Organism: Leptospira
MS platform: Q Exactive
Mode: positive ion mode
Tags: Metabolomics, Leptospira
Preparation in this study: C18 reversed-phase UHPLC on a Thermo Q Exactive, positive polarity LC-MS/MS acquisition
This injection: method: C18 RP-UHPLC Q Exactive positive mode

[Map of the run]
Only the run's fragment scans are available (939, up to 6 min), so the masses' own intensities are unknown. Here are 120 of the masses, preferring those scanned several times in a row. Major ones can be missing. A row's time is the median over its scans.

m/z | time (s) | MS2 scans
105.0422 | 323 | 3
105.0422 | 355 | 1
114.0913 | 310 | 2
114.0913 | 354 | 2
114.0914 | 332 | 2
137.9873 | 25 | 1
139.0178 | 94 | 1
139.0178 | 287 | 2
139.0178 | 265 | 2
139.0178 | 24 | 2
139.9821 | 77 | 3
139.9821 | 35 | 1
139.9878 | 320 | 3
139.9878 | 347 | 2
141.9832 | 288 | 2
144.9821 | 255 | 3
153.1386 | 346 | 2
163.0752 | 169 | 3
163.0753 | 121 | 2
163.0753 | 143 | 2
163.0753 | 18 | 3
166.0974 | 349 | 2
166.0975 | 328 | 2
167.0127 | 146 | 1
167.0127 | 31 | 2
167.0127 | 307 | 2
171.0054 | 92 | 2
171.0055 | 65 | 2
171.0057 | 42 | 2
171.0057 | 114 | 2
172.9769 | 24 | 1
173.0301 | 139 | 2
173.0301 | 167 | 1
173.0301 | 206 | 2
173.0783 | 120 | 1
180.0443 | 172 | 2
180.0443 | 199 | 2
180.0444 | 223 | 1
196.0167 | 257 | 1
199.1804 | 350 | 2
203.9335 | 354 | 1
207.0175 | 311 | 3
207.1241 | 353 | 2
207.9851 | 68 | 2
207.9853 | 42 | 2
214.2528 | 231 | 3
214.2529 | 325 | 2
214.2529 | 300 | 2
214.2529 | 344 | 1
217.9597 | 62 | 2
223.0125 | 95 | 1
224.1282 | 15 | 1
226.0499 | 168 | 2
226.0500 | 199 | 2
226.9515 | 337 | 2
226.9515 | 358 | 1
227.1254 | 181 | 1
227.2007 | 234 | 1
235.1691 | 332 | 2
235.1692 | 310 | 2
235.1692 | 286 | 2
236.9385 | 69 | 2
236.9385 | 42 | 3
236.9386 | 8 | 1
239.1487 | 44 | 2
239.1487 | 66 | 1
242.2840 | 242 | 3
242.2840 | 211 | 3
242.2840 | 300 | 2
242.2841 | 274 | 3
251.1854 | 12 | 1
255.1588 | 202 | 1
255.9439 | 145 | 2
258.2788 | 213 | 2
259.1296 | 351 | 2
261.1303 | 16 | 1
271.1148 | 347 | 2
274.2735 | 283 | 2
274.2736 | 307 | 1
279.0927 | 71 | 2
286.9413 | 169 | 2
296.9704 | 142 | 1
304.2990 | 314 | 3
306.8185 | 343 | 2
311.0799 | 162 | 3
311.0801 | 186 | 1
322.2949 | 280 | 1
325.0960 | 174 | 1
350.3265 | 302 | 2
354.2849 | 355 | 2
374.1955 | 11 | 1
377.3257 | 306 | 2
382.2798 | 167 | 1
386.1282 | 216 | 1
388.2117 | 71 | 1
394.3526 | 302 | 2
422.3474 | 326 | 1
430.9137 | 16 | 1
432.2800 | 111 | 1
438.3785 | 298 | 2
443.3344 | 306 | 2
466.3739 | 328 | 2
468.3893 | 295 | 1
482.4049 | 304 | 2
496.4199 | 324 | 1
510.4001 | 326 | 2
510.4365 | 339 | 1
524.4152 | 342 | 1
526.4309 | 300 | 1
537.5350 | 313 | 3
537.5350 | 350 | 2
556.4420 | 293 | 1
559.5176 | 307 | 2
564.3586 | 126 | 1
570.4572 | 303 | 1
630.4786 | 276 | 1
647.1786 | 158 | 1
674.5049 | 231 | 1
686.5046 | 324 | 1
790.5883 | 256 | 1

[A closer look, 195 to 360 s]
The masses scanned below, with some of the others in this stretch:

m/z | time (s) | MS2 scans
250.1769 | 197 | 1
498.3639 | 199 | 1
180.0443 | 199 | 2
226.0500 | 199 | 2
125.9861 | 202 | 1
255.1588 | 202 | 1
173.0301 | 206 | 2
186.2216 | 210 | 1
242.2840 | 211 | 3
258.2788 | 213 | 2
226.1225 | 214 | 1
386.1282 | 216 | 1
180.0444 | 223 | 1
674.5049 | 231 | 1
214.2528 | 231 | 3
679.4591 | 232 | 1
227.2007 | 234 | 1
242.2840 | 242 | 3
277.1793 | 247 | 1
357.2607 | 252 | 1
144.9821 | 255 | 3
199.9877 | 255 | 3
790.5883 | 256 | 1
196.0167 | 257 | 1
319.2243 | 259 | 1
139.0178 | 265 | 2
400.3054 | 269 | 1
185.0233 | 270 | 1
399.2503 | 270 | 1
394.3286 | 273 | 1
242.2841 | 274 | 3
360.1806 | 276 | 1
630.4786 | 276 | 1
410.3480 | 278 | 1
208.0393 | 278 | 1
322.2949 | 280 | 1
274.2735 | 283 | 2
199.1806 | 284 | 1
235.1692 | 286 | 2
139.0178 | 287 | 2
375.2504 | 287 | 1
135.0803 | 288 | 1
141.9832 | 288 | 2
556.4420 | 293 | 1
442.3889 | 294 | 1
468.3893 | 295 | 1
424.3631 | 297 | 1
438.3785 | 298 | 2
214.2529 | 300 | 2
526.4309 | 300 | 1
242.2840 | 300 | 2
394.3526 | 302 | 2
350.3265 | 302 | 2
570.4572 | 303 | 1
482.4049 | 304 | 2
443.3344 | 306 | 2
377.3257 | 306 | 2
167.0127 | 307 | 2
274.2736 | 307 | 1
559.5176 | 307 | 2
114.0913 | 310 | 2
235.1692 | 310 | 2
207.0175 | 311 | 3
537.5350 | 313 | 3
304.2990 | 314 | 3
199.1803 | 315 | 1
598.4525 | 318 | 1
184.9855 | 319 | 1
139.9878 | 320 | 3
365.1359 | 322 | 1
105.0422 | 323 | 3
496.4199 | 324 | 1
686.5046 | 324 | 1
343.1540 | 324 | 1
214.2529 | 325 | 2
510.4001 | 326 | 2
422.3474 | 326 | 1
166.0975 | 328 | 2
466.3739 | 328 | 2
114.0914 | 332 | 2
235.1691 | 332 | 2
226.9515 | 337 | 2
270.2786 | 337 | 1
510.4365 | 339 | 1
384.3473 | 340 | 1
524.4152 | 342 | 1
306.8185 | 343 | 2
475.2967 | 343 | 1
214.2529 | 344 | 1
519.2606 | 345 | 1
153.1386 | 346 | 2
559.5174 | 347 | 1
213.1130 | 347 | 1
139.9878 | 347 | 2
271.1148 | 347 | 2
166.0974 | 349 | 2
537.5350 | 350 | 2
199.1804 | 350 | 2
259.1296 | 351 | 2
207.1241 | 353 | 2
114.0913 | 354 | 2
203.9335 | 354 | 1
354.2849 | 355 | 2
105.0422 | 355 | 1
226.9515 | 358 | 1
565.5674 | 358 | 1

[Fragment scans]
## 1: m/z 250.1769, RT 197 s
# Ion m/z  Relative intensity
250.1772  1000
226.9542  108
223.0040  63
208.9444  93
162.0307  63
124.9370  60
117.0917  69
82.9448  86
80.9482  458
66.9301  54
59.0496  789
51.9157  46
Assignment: Ion C13H25NNaO2+, likely [M+Na]+ of C13H25NO2; structure open. Another ion of the same compound would help confirm this. Confidence 0.78.
Peak formulas, by exact mass: 59.0496 C3H7O+; 117.0917 C6H13O2+; 250.1772 precursor

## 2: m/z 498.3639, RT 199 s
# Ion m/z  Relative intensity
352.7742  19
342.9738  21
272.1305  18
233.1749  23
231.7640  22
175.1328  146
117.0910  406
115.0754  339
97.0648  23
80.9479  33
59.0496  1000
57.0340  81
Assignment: Ion C24H52NO9+, likely [M+NH4]+ of C24H48O9; structure open. Confidence 0.88. Likely class: Organooxygen compounds.
Peak formulas, by exact mass: 57.0340 C3H5O+; 59.0496 C3H7O+; 115.0754 C6H11O2+; 117.0910 C6H13O2+; 175.1328 C9H19O3+

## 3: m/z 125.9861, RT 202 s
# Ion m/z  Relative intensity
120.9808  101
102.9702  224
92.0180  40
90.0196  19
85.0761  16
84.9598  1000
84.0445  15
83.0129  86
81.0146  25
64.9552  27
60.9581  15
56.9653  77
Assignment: Likely calcium adduct ion: CaC3H4NO2+. Confidence 0.65.

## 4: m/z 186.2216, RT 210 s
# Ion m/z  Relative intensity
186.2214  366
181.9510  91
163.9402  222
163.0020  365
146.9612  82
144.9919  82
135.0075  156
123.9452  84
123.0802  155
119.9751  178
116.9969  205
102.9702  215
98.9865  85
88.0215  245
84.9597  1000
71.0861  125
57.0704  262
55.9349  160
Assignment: Composition C12H28N+; not identified further. A better scan would help confirm this. Much of the strong signal is not assigned to this ion.

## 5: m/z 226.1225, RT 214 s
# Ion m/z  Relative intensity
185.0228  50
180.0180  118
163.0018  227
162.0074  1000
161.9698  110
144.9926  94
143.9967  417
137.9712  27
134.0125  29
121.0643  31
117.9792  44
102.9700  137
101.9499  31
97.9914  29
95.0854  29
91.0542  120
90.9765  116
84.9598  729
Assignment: Tentative composition C15H16NO+. Much of the strong signal is not assigned to this ion.

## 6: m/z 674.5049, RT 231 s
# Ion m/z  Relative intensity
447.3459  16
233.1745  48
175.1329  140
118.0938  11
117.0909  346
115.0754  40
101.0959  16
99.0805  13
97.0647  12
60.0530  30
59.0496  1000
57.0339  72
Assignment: PPG (11), CC(O)COC(C)COC(C)COC(C)COC(C)COC(C)COC(C)COC(C)COC(C)COC(C)COC(C)CO; C33H68O12, [M+NH4]+. No standard was run. Confidence 0.94. Likely class: Organooxygen compounds.
Peak formulas, by exact mass: 57.0339 C3H5O+; 59.0496 C3H7O+; 117.0909 C6H13O2+; 175.1329 C9H19O3+; 233.1745 C12H25O4+
Possible structures for C33H68O12 [M+NH4]+ (probability): PPG (11), CC(O)COC(C)COC(C)COC(C)COC(C)COC(C)COC(C)COC(C)COC(C)COC(C)COC(C)CO (94%); something else (6%)

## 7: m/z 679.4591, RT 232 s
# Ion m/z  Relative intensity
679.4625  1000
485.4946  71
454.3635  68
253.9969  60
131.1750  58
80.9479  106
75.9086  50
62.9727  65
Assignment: Appears at about the same time as scan 6, and together they fit one molecule, C33H68O12, as [M+NH4]+ there and [M+Na]+ here. So this ion is probably C33H68NaO12+.

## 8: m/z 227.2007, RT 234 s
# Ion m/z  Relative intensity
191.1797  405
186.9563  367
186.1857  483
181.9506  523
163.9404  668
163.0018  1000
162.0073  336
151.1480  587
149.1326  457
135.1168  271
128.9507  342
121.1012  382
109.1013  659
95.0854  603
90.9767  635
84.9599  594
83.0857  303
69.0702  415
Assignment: Ion C14H27O2+, likely [M+H]+ of C14H26O2; structure open. Much of the strong signal is not assigned to this ion.

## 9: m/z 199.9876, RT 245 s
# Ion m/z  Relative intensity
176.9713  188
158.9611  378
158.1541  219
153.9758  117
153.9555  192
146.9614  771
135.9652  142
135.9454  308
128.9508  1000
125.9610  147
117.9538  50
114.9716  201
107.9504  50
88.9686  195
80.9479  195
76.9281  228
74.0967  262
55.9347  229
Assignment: Likely inorganic or metal-containing ion. Confidence 0.80.

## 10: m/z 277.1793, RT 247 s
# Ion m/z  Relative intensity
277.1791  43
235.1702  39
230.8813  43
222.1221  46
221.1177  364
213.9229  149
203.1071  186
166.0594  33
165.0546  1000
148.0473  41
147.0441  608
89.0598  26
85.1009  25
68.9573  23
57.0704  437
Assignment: [M+H]+ of C17H24O3, probably 3,5-Di-tert-butyl-4-hydroxycinnamic acid, (E)-, CC(C)(C)c1cc(C=CC(=O)O)cc(C(C)(C)C)c1O. Confidence 0.71. Likely class: Cinnamic acids and derivatives.
Peak formulas, by exact mass: 57.0704 C4H9+; 147.0441 C9H7O2+ coumaroyl acylium; 165.0546 C9H9O3+; 203.1071 C13H15O2+; 221.1177 C13H17O3+; 277.1791 precursor
Possible structures for C17H24O3 [M+H]+ (probability): 3,5-Di-tert-butyl-4-hydroxycinnamic acid, (E)-, CC(C)(C)c1cc(C=CC(=O)O)cc(C(C)(C)C)c1O (71%); 6,8-ditert-butyl-2-hydroxy-2,3-dihydrochromen-4-one, CC(C)(C)c1cc2c(c(C(C)(C)C)c1)OC(O)CC2=O (4%); something else (25%)

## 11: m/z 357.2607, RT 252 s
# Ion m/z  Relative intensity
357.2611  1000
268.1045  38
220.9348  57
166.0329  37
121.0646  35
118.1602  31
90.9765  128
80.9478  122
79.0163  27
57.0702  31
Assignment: Composition C18H38NaO5+; not identified further. Another ion of the same compound would help confirm this.

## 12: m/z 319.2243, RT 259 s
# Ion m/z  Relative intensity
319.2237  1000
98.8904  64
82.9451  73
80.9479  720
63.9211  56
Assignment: Composition C18H32NaO3+; not identified further. Another ion of the same compound would help confirm this.

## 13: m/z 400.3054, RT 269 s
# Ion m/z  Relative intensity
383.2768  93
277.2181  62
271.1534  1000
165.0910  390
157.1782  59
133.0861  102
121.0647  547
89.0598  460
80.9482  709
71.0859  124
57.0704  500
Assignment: [M+NH4]+ of C22H38O5, probably Triton X-45(n=4), CC(C)(C)CC(C)(C)c1ccc(OCCOCCOCCOCCO)cc1. Confidence 0.77. Likely class: Benzene and substituted derivatives.
Peak formulas, by exact mass: 57.0704 C4H9+; 71.0859 C5H11+; 121.0647 C8H9O+; 165.0910 C10H13O2+; 271.1534 C14H23O5+
Possible structures for C22H38O5 [M+NH4]+ (probability): Triton X-45(n=4), CC(C)(C)CC(C)(C)c1ccc(OCCOCCOCCOCCO)cc1 (77%); something else (23%)

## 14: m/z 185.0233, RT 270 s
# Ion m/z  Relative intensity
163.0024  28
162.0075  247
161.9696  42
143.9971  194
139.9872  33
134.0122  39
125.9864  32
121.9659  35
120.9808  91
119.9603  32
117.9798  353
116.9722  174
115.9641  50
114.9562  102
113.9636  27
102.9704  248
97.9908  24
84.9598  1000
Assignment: Likely inorganic or metal-containing ion. Confidence 0.80.

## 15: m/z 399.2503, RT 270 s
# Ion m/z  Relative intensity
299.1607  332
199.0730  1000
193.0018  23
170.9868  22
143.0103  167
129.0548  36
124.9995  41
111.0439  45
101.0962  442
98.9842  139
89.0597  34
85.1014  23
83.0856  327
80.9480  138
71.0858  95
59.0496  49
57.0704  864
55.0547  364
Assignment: [M+H]+ of C18H39O7P; best candidate, uncertain: Tri(butoxyethyl)phosphate, CCCCOCCOP(=O)(OCCOCCCC)OCCOCCCC. Confidence 0.54. Likely class: Organic phosphoric acids and derivatives.
Peak formulas, by exact mass: 55.0547 C4H7+; 57.0704 C4H9+; 59.0496 C3H7O+; 71.0858 C5H11+; 83.0856 C6H11+; 98.9842 H4O4P+; 101.0962 C6H13O+; 111.0439 C6H7O2+; 124.9995 C2H6O4P+; 143.0103 C2H8O5P+; 199.0730 C6H16O5P+; 299.1607 C12H28O6P+
Possible structures for C18H39O7P [M+H]+ (probability): Tri(butoxyethyl)phosphate, CCCCOCCOP(=O)(OCCOCCCC)OCCOCCCC (54%); something else (46%)

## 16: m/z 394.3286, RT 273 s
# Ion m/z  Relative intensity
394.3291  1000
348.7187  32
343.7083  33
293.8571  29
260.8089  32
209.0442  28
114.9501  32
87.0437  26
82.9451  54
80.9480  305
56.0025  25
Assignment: Composition C22H45NNaO3+; not identified further. Another ion of the same compound would help confirm this.

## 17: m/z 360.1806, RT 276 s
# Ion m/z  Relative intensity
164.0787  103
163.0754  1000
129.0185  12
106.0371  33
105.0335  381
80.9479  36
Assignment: [M+NH4]+ of C20H22O5; best candidate, uncertain: Di(propylene glycol) dibenzoate, CC(COCC(C)OC(=O)c1ccccc1)OC(=O)c1ccccc1. Confidence 0.63. Likely class: Benzene and substituted derivatives.
Peak formulas, by exact mass: 105.0335 C7H5O+; 163.0754 C10H11O2+
Possible structures for C20H22O5 [M+NH4]+ (probability): Di(propylene glycol) dibenzoate, CC(COCC(C)OC(=O)c1ccccc1)OC(=O)c1ccccc1 (63%); 2-(2-benzoyloxypropoxy)propyl benzoate, CC(COC(=O)c1ccccc1)OCC(C)OC(=O)c1ccccc1 (14%); 2-(1-benzoyloxypropan-2-yloxy)propyl benzoate, CC(COC(=O)c1ccccc1)OC(C)COC(=O)c1ccccc1 (6%); 3-(3-benzoyloxypropoxy)propyl benzoate, O=C(OCCCOCCCOC(=O)c1ccccc1)c1ccccc1 (4%); something else (13%)

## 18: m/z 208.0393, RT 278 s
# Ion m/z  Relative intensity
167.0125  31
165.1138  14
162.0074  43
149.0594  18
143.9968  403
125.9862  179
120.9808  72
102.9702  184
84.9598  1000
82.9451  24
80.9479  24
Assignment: Likely calcium adduct ion: CaC7H10N3O2+. Confidence 0.80.

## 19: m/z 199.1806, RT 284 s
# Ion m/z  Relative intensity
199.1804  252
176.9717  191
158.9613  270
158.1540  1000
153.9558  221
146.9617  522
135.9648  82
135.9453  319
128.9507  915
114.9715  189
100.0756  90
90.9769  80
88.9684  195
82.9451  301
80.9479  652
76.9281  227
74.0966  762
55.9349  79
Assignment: Tentative composition C11H23N2O+. Much of the strong signal is not assigned to this ion.

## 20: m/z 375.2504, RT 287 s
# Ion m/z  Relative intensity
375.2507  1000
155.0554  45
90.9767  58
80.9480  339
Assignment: Composition C21H36NaO4+; not identified further. Another ion of the same compound would help confirm this.

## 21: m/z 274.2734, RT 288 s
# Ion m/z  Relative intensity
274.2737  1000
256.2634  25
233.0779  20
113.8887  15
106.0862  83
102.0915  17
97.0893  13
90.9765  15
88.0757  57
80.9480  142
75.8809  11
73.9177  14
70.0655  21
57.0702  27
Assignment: Composition C16H36NO2+; not identified further. Confidence 1.00. Likely class: Fatty Acyls.
Peak formulas, by exact mass: 57.0702 C4H9+; 256.2634 C16H34NO+; 274.2737 precursor

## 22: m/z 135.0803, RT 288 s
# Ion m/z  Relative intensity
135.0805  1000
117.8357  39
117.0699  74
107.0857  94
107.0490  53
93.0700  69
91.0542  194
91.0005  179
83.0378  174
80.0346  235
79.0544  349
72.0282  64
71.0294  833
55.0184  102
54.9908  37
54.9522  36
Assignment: Composition C9H11O+; not identified further.

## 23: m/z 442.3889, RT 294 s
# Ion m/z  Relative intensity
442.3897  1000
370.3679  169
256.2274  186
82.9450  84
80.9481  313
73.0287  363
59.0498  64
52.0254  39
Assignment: No annotation.

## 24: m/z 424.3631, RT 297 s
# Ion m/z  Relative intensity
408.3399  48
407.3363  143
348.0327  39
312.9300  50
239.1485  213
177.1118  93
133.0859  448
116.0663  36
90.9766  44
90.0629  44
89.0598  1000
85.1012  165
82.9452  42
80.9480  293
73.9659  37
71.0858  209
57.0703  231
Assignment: [M+NH4]+ of C22H46O6; a weak lead is Laureth-5, CCCCCCCCCCCCOCCOCCOCCOCCOCCO or something close to it. Confidence 0.67. Likely class: Organooxygen compounds.
Peak formulas, by exact mass: 57.0703 C4H9+; 71.0858 C5H11+; 85.1012 C6H13+; 239.1485 C10H23O6+; 407.3363 C22H47O6+

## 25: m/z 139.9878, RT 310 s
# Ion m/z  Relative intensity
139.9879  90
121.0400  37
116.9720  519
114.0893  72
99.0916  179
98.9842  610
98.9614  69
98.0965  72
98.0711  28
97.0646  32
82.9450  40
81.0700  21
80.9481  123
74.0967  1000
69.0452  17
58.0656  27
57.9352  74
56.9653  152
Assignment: No confident match or formula.

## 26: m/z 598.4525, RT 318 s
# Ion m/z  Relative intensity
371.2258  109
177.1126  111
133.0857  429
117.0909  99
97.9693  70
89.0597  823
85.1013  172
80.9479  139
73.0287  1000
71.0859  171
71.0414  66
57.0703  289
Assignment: Tentative composition C30H64NO10+. Confidence 0.60.
Peak formulas, by exact mass: 57.0703 C4H9+; 71.0859 C5H11+; 73.0287 C3H5O2+; 85.1013 C6H13+; 89.0597 C4H9O2+; 117.0909 C6H13O2+; 133.0857 C6H13O3+; 177.1126 C8H17O4+; 371.2258 C16H35O9+
Possible structures for C30H60O10 [M+NH4]+ (probability): CCCCCCCCCCCCCC(=O)OCCOCCOCCOCCOCCOCCOCCOCCO (16%); CCCCCCCCCCCCOCCOCCOCCOCCOCCOCCOCCOCCOC(C)=O (3%); something else (81%)

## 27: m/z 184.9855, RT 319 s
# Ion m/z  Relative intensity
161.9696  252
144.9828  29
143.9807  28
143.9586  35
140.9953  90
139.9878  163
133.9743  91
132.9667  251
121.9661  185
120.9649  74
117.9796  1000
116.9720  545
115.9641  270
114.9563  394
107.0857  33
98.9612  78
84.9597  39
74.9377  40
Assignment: Likely inorganic or metal-containing ion. Confidence 0.80.

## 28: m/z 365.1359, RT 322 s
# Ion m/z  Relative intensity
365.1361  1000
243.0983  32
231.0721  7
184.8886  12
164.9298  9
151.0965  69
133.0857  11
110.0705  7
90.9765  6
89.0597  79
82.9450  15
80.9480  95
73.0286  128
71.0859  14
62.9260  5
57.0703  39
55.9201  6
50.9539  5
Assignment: [M+Na]+ of C20H22O5; best candidate, uncertain: Di(propylene glycol) dibenzoate, CC(COCC(C)OC(=O)c1ccccc1)OC(=O)c1ccccc1. Confidence 0.57. Likely class: Benzene and substituted derivatives. Another ion of the same compound would help confirm this.
Peak formulas, by exact mass: 57.0703 C4H9+; 71.0859 C5H11+; 73.0286 C3H5O2+; 151.0965 C6H15O4+; 243.0983 C13H16NaO3+; 365.1361 precursor

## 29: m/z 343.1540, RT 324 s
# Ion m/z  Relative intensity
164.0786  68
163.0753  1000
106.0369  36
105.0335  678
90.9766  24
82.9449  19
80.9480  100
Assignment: Appears at about the same time as scan 28, and the two masses fit one molecule, C20H22O5, as [M+Na]+ there and [M+H]+ here. Likely Di(propylene glycol) dibenzoate, CC(COCC(C)OC(=O)c1ccccc1)OC(=O)c1ccccc1 or a close isomer (C20H22O5, [M+H]+). Confidence 0.84. Likely class: Benzene and substituted derivatives.
Peak formulas, by exact mass: 105.0335 C7H5O+; 163.0753 C10H11O2+
Possible structures for C20H22O5 [M+H]+ (probability): Di(propylene glycol) dibenzoate, CC(COCC(C)OC(=O)c1ccccc1)OC(=O)c1ccccc1 (48%); 2-(2-benzoyloxypropoxy)propyl benzoate, CC(COC(=O)c1ccccc1)OCC(C)OC(=O)c1ccccc1 (11%); 3-(3-benzoyloxypropoxy)propyl benzoate, O=C(OCCCOCCCOC(=O)c1ccccc1)c1ccccc1 (10%); 2-(1-benzoyloxypropan-2-yloxy)propyl benzoate, CC(COC(=O)c1ccccc1)OC(C)COC(=O)c1ccccc1 (9%); something else (22%)

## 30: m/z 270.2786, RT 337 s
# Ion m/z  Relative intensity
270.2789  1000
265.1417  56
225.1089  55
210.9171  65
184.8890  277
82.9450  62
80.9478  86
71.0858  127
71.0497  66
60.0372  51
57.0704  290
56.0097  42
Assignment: Tentative composition C17H36NO+.

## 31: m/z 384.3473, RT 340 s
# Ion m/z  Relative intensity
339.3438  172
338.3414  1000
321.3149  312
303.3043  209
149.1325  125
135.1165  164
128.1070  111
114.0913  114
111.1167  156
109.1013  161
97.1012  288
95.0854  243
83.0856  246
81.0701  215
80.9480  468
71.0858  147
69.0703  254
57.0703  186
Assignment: Ion C23H46NO3+, likely [M+H]+ of C23H45NO3; structure open. Confidence 0.87.
Peak formulas, by exact mass: 57.0703 C4H9+; 69.0703 C5H9+; 71.0858 C5H11+; 81.0701 C6H9+; 83.0856 C6H11+; 95.0854 C7H11+; 97.1012 C7H13+; 109.1013 C8H13+; 111.1167 C8H15+; 114.0913 C6H12NO+; 128.1070 C7H14NO+; 135.1165 C10H15+; 149.1325 C11H17+; 303.3043 C22H39+; 321.3149 C22H41O+; 338.3414 C22H44NO+

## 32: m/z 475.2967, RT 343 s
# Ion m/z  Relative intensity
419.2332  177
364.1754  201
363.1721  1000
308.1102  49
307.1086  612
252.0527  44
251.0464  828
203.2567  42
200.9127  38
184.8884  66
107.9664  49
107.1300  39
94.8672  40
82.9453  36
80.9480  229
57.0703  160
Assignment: [M+H]+ of C28H43O4P; best candidate, uncertain: bis(2,4-ditert-butylphenyl) hydrogen phosphate, CC(C)(C)c1ccc(OP(=O)(O)Oc2ccc(C(C)(C)C)cc2C(C)(C)C)c(C(C)(C)C)c1. Confidence 0.57. Likely class: Organic phosphoric acids and derivatives.
Peak formulas, by exact mass: 57.0703 C4H9+; 251.0464 C12H12O4P+; 307.1086 C16H20O4P+; 363.1721 C20H28O4P+; 419.2332 C24H36O4P+
Possible structures for C28H43O4P [M+H]+ (probability): bis(2,4-ditert-butylphenyl) hydrogen phosphate, CC(C)(C)c1ccc(OP(=O)(O)Oc2ccc(C(C)(C)C)cc2C(C)(C)C)c(C(C)(C)C)c1 (57%); something else (43%)

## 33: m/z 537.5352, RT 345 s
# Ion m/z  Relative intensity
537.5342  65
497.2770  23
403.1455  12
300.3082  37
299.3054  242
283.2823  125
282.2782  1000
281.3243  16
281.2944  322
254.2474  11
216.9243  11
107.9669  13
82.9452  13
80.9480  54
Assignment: [M+H]+ of C34H68N2O2; a weak lead is N-[2-(hexadecanoylamino)ethyl]hexadecanamide, CCCCCCCCCCCCCCCC(=O)NCCNC(=O)CCCCCCCCCCCCCCC or something close to it. Confidence 0.68. Likely class: Fatty Acyls.
Peak formulas, by exact mass: 281.2944 C18H37N2+; 282.2782 C18H36NO+; 299.3054 C18H39N2O+; 537.5342 precursor

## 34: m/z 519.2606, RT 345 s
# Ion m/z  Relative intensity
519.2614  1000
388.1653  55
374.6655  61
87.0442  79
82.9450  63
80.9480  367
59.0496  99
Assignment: Appears at about the same time as scan 32, and the two masses fit one molecule, C28H43O4P, as [M+H]+ there and [M+2Na-H]+ here. From this scan alone: No confident match or formula.

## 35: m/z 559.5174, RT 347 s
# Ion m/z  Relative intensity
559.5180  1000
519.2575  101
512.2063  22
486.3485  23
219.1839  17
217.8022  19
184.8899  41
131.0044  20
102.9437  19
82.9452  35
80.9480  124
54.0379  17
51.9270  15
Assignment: Elutes with scan 33, and together they fit one molecule, C34H68N2O2, as [M+H]+ there and [M+Na]+ here. So this ion is probably C34H68N2NaO2+.

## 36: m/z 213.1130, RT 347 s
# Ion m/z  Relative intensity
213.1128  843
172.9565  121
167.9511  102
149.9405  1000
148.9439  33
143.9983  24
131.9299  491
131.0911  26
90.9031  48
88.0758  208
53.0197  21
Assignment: Likely inorganic or metal-containing ion. Confidence 0.80.

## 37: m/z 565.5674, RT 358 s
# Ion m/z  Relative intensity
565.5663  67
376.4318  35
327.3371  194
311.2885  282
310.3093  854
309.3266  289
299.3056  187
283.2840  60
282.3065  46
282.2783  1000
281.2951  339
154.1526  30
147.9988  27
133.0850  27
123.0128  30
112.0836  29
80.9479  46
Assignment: Likely N-[2-(hexadecanoylamino)ethyl]octadecanamide, CCCCCCCCCCCCCCCCCC(=O)NCCNC(=O)CCCCCCCCCCCCCCC or a close isomer (C36H72N2O2, [M+H]+). Confidence 0.72. Likely class: Fatty Acyls.
Peak formulas, by exact mass: 281.2951 C18H37N2+; 282.2783 C18H36NO+; 299.3056 C18H39N2O+; 309.3266 C20H41N2+; 310.3093 C20H40NO+; 327.3371 C20H43N2O+; 565.5663 precursor

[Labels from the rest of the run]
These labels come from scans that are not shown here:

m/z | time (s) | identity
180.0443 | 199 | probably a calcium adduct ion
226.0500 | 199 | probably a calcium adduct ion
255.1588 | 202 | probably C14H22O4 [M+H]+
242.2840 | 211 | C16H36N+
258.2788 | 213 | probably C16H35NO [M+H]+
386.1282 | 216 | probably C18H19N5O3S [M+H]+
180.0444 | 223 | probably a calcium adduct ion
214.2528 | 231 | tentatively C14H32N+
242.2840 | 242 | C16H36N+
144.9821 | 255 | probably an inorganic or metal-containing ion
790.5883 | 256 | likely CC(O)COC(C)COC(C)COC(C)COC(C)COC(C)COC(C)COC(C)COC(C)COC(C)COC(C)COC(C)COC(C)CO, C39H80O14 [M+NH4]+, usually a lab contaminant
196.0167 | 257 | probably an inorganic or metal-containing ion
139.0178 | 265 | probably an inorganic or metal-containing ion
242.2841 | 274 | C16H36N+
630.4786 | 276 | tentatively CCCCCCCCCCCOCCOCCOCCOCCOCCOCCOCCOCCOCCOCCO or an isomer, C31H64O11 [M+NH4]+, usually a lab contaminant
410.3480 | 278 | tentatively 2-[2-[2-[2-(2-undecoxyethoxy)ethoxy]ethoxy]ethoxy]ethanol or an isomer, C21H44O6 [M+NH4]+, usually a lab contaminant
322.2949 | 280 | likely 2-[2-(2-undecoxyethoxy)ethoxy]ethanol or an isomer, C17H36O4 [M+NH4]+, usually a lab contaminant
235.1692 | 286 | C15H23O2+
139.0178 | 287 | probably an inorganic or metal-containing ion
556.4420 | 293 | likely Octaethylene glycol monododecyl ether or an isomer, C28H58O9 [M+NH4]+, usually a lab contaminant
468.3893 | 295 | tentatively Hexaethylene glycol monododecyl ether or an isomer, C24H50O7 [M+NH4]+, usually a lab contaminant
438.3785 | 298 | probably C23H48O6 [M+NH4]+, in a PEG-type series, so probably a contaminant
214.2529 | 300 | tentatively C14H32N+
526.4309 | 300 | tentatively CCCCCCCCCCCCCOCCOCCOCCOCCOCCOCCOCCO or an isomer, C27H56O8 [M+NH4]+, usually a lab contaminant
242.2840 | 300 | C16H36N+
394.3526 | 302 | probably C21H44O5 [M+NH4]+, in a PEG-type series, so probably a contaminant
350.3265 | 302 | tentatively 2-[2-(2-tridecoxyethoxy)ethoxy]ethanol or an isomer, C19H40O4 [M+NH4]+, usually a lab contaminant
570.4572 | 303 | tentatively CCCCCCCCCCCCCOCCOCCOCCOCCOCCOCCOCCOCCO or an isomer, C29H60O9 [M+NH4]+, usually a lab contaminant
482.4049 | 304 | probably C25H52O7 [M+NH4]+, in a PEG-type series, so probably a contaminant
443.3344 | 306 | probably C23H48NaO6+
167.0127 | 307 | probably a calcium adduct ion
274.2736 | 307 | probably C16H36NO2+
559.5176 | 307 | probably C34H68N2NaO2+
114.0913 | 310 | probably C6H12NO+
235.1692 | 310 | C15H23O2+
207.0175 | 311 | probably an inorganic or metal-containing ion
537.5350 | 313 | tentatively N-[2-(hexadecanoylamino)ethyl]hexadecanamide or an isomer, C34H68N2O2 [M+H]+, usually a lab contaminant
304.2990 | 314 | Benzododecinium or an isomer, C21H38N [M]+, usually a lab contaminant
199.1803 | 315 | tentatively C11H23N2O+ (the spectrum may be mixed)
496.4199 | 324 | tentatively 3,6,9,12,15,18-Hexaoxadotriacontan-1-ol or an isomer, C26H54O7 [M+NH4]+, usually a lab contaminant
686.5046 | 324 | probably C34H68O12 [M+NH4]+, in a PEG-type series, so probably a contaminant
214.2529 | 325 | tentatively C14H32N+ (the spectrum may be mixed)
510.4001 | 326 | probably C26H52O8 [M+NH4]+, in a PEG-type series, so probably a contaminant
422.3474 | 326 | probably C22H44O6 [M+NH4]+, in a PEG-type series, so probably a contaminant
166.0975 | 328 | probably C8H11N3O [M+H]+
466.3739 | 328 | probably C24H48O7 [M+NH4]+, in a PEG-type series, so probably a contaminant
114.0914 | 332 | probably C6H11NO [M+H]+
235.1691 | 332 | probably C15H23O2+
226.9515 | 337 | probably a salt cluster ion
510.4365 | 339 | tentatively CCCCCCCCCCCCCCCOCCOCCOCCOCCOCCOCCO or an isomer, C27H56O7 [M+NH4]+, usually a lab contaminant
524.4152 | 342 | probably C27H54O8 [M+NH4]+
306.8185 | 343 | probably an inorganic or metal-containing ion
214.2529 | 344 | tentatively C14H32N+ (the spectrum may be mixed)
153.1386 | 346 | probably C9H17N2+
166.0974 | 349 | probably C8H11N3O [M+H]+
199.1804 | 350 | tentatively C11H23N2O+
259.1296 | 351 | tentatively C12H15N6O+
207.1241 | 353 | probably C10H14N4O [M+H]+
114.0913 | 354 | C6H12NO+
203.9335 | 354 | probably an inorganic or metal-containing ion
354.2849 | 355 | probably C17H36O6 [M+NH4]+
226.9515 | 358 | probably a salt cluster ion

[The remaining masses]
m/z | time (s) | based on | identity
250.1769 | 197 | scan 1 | probably C13H25NO2 [M+Na]+
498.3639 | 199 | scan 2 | probably C24H48O9 [M+NH4]+
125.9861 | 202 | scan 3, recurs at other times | probably a calcium adduct ion (perhaps background, or a peak's tail)
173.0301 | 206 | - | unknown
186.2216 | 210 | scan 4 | probably C12H28N+ (the spectrum may be mixed)
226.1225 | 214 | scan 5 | tentatively C15H16NO+ (the spectrum may be mixed)
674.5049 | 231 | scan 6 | PPG (11), C33H68O12 [M+NH4]+, usually a lab contaminant
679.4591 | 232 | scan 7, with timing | probably [M+Na]+ of the molecule that gives 674.5049 (PPG (11)), usually a lab contaminant
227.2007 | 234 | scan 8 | probably C14H26O2 [M+H]+ (the spectrum may be mixed)
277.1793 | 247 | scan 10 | likely 3,5-Di-tert-butyl-4-hydroxycinnamic acid, (E)-, C17H24O3 [M+H]+, usually a lab contaminant
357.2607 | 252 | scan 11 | probably C18H38NaO5+
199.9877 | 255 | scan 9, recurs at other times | probably an inorganic or metal-containing ion (perhaps background, or a peak's tail)
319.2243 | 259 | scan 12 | probably C18H32NaO3+
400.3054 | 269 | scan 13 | likely Triton X-45(n=4), C22H38O5 [M+NH4]+, usually a lab contaminant
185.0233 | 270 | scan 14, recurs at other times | probably an inorganic or metal-containing ion (perhaps background, or a peak's tail)
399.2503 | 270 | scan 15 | tentatively Tri(butoxyethyl)phosphate, C18H39O7P [M+H]+, usually a lab contaminant
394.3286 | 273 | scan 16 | probably C22H45NNaO3+
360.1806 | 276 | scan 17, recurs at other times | tentatively Di(propylene glycol) dibenzoate, C20H22O5 [M+NH4]+, usually a lab contaminant (perhaps background, or a peak's tail)
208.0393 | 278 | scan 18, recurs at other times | probably a calcium adduct ion (perhaps background, or a peak's tail)
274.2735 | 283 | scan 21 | C16H36NO2+
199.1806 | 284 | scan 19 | tentatively C11H23N2O+ (the spectrum may be mixed)
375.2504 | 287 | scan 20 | probably C21H36NaO4+
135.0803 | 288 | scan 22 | probably C9H11O+
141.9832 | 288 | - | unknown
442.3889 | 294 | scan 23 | unknown
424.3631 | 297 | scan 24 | tentatively Laureth-5 or an isomer, C22H46O6 [M+NH4]+, usually a lab contaminant
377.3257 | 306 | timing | probably [M+H]+ of the molecule that gives 394.3526 (C21H44O5), in a PEG-type series, so probably a contaminant
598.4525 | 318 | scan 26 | tentatively C30H64NO10+, in a PEG-type series, so probably a contaminant
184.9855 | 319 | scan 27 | probably an inorganic or metal-containing ion
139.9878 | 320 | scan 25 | unknown
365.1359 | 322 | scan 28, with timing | probably [M+Na]+ of the molecule that gives 343.1540 (likely Di(propylene glycol) dibenzoate or an isomer), usually a lab contaminant
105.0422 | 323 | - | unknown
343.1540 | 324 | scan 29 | likely Di(propylene glycol) dibenzoate or an isomer, C20H22O5 [M+H]+, usually a lab contaminant
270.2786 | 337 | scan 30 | tentatively C17H36NO+
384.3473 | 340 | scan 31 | probably C23H45NO3 [M+H]+
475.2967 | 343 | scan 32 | tentatively bis(2,4-ditert-butylphenyl) hydrogen phosphate, C28H43O4P [M+H]+, usually a lab contaminant
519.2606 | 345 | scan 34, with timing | probably [M+2Na-H]+ of the molecule that gives 475.2967 (C28H43O4P), usually a lab contaminant
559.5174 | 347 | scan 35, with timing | probably [M+Na]+ of the molecule that gives 537.5350 (tentatively N-[2-(hexadecanoylamino)ethyl]hexadecanamide or an isomer), usually a lab contaminant
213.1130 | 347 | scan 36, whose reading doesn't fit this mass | unknown
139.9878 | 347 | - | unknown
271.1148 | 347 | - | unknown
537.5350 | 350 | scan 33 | tentatively N-[2-(hexadecanoylamino)ethyl]hexadecanamide or an isomer, C34H68N2O2 [M+H]+, usually a lab contaminant
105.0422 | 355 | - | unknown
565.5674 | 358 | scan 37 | likely N-[2-(hexadecanoylamino)ethyl]octadecanamide or an isomer, C36H72N2O2 [M+H]+, usually a lab contaminant

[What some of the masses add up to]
- At 231 s, 2 masses probably come from one molecule, PPG (11) (C33H68O12), usually a lab contaminant: 674.5049 [M+NH4]+ and 679.4591 [M+Na]+.
- At 302 s, 2 masses probably come from one molecule, C21H44O5, in a PEG-type series, so probably a contaminant: 394.3526 [M+NH4]+ and 377.3257 [M+H]+.
- At 324 s, 2 masses probably come from one molecule, likely Di(propylene glycol) dibenzoate or an isomer (C20H22O5), usually a lab contaminant: 343.1540 [M+H]+ and 365.1359 [M+Na]+.
- At 343 s, 2 masses probably come from one molecule, tentatively bis(2,4-ditert-butylphenyl) hydrogen phosphate (C28H43O4P), usually a lab contaminant: 475.2967 [M+H]+ and 519.2606 [M+2Na-H]+.
- At 350 s, 2 masses probably come from one molecule, tentatively N-[2-(hexadecanoylamino)ethyl]hexadecanamide or an isomer (C34H68N2O2), usually a lab contaminant: 537.5350 [M+H]+ and 559.5174 [M+Na]+.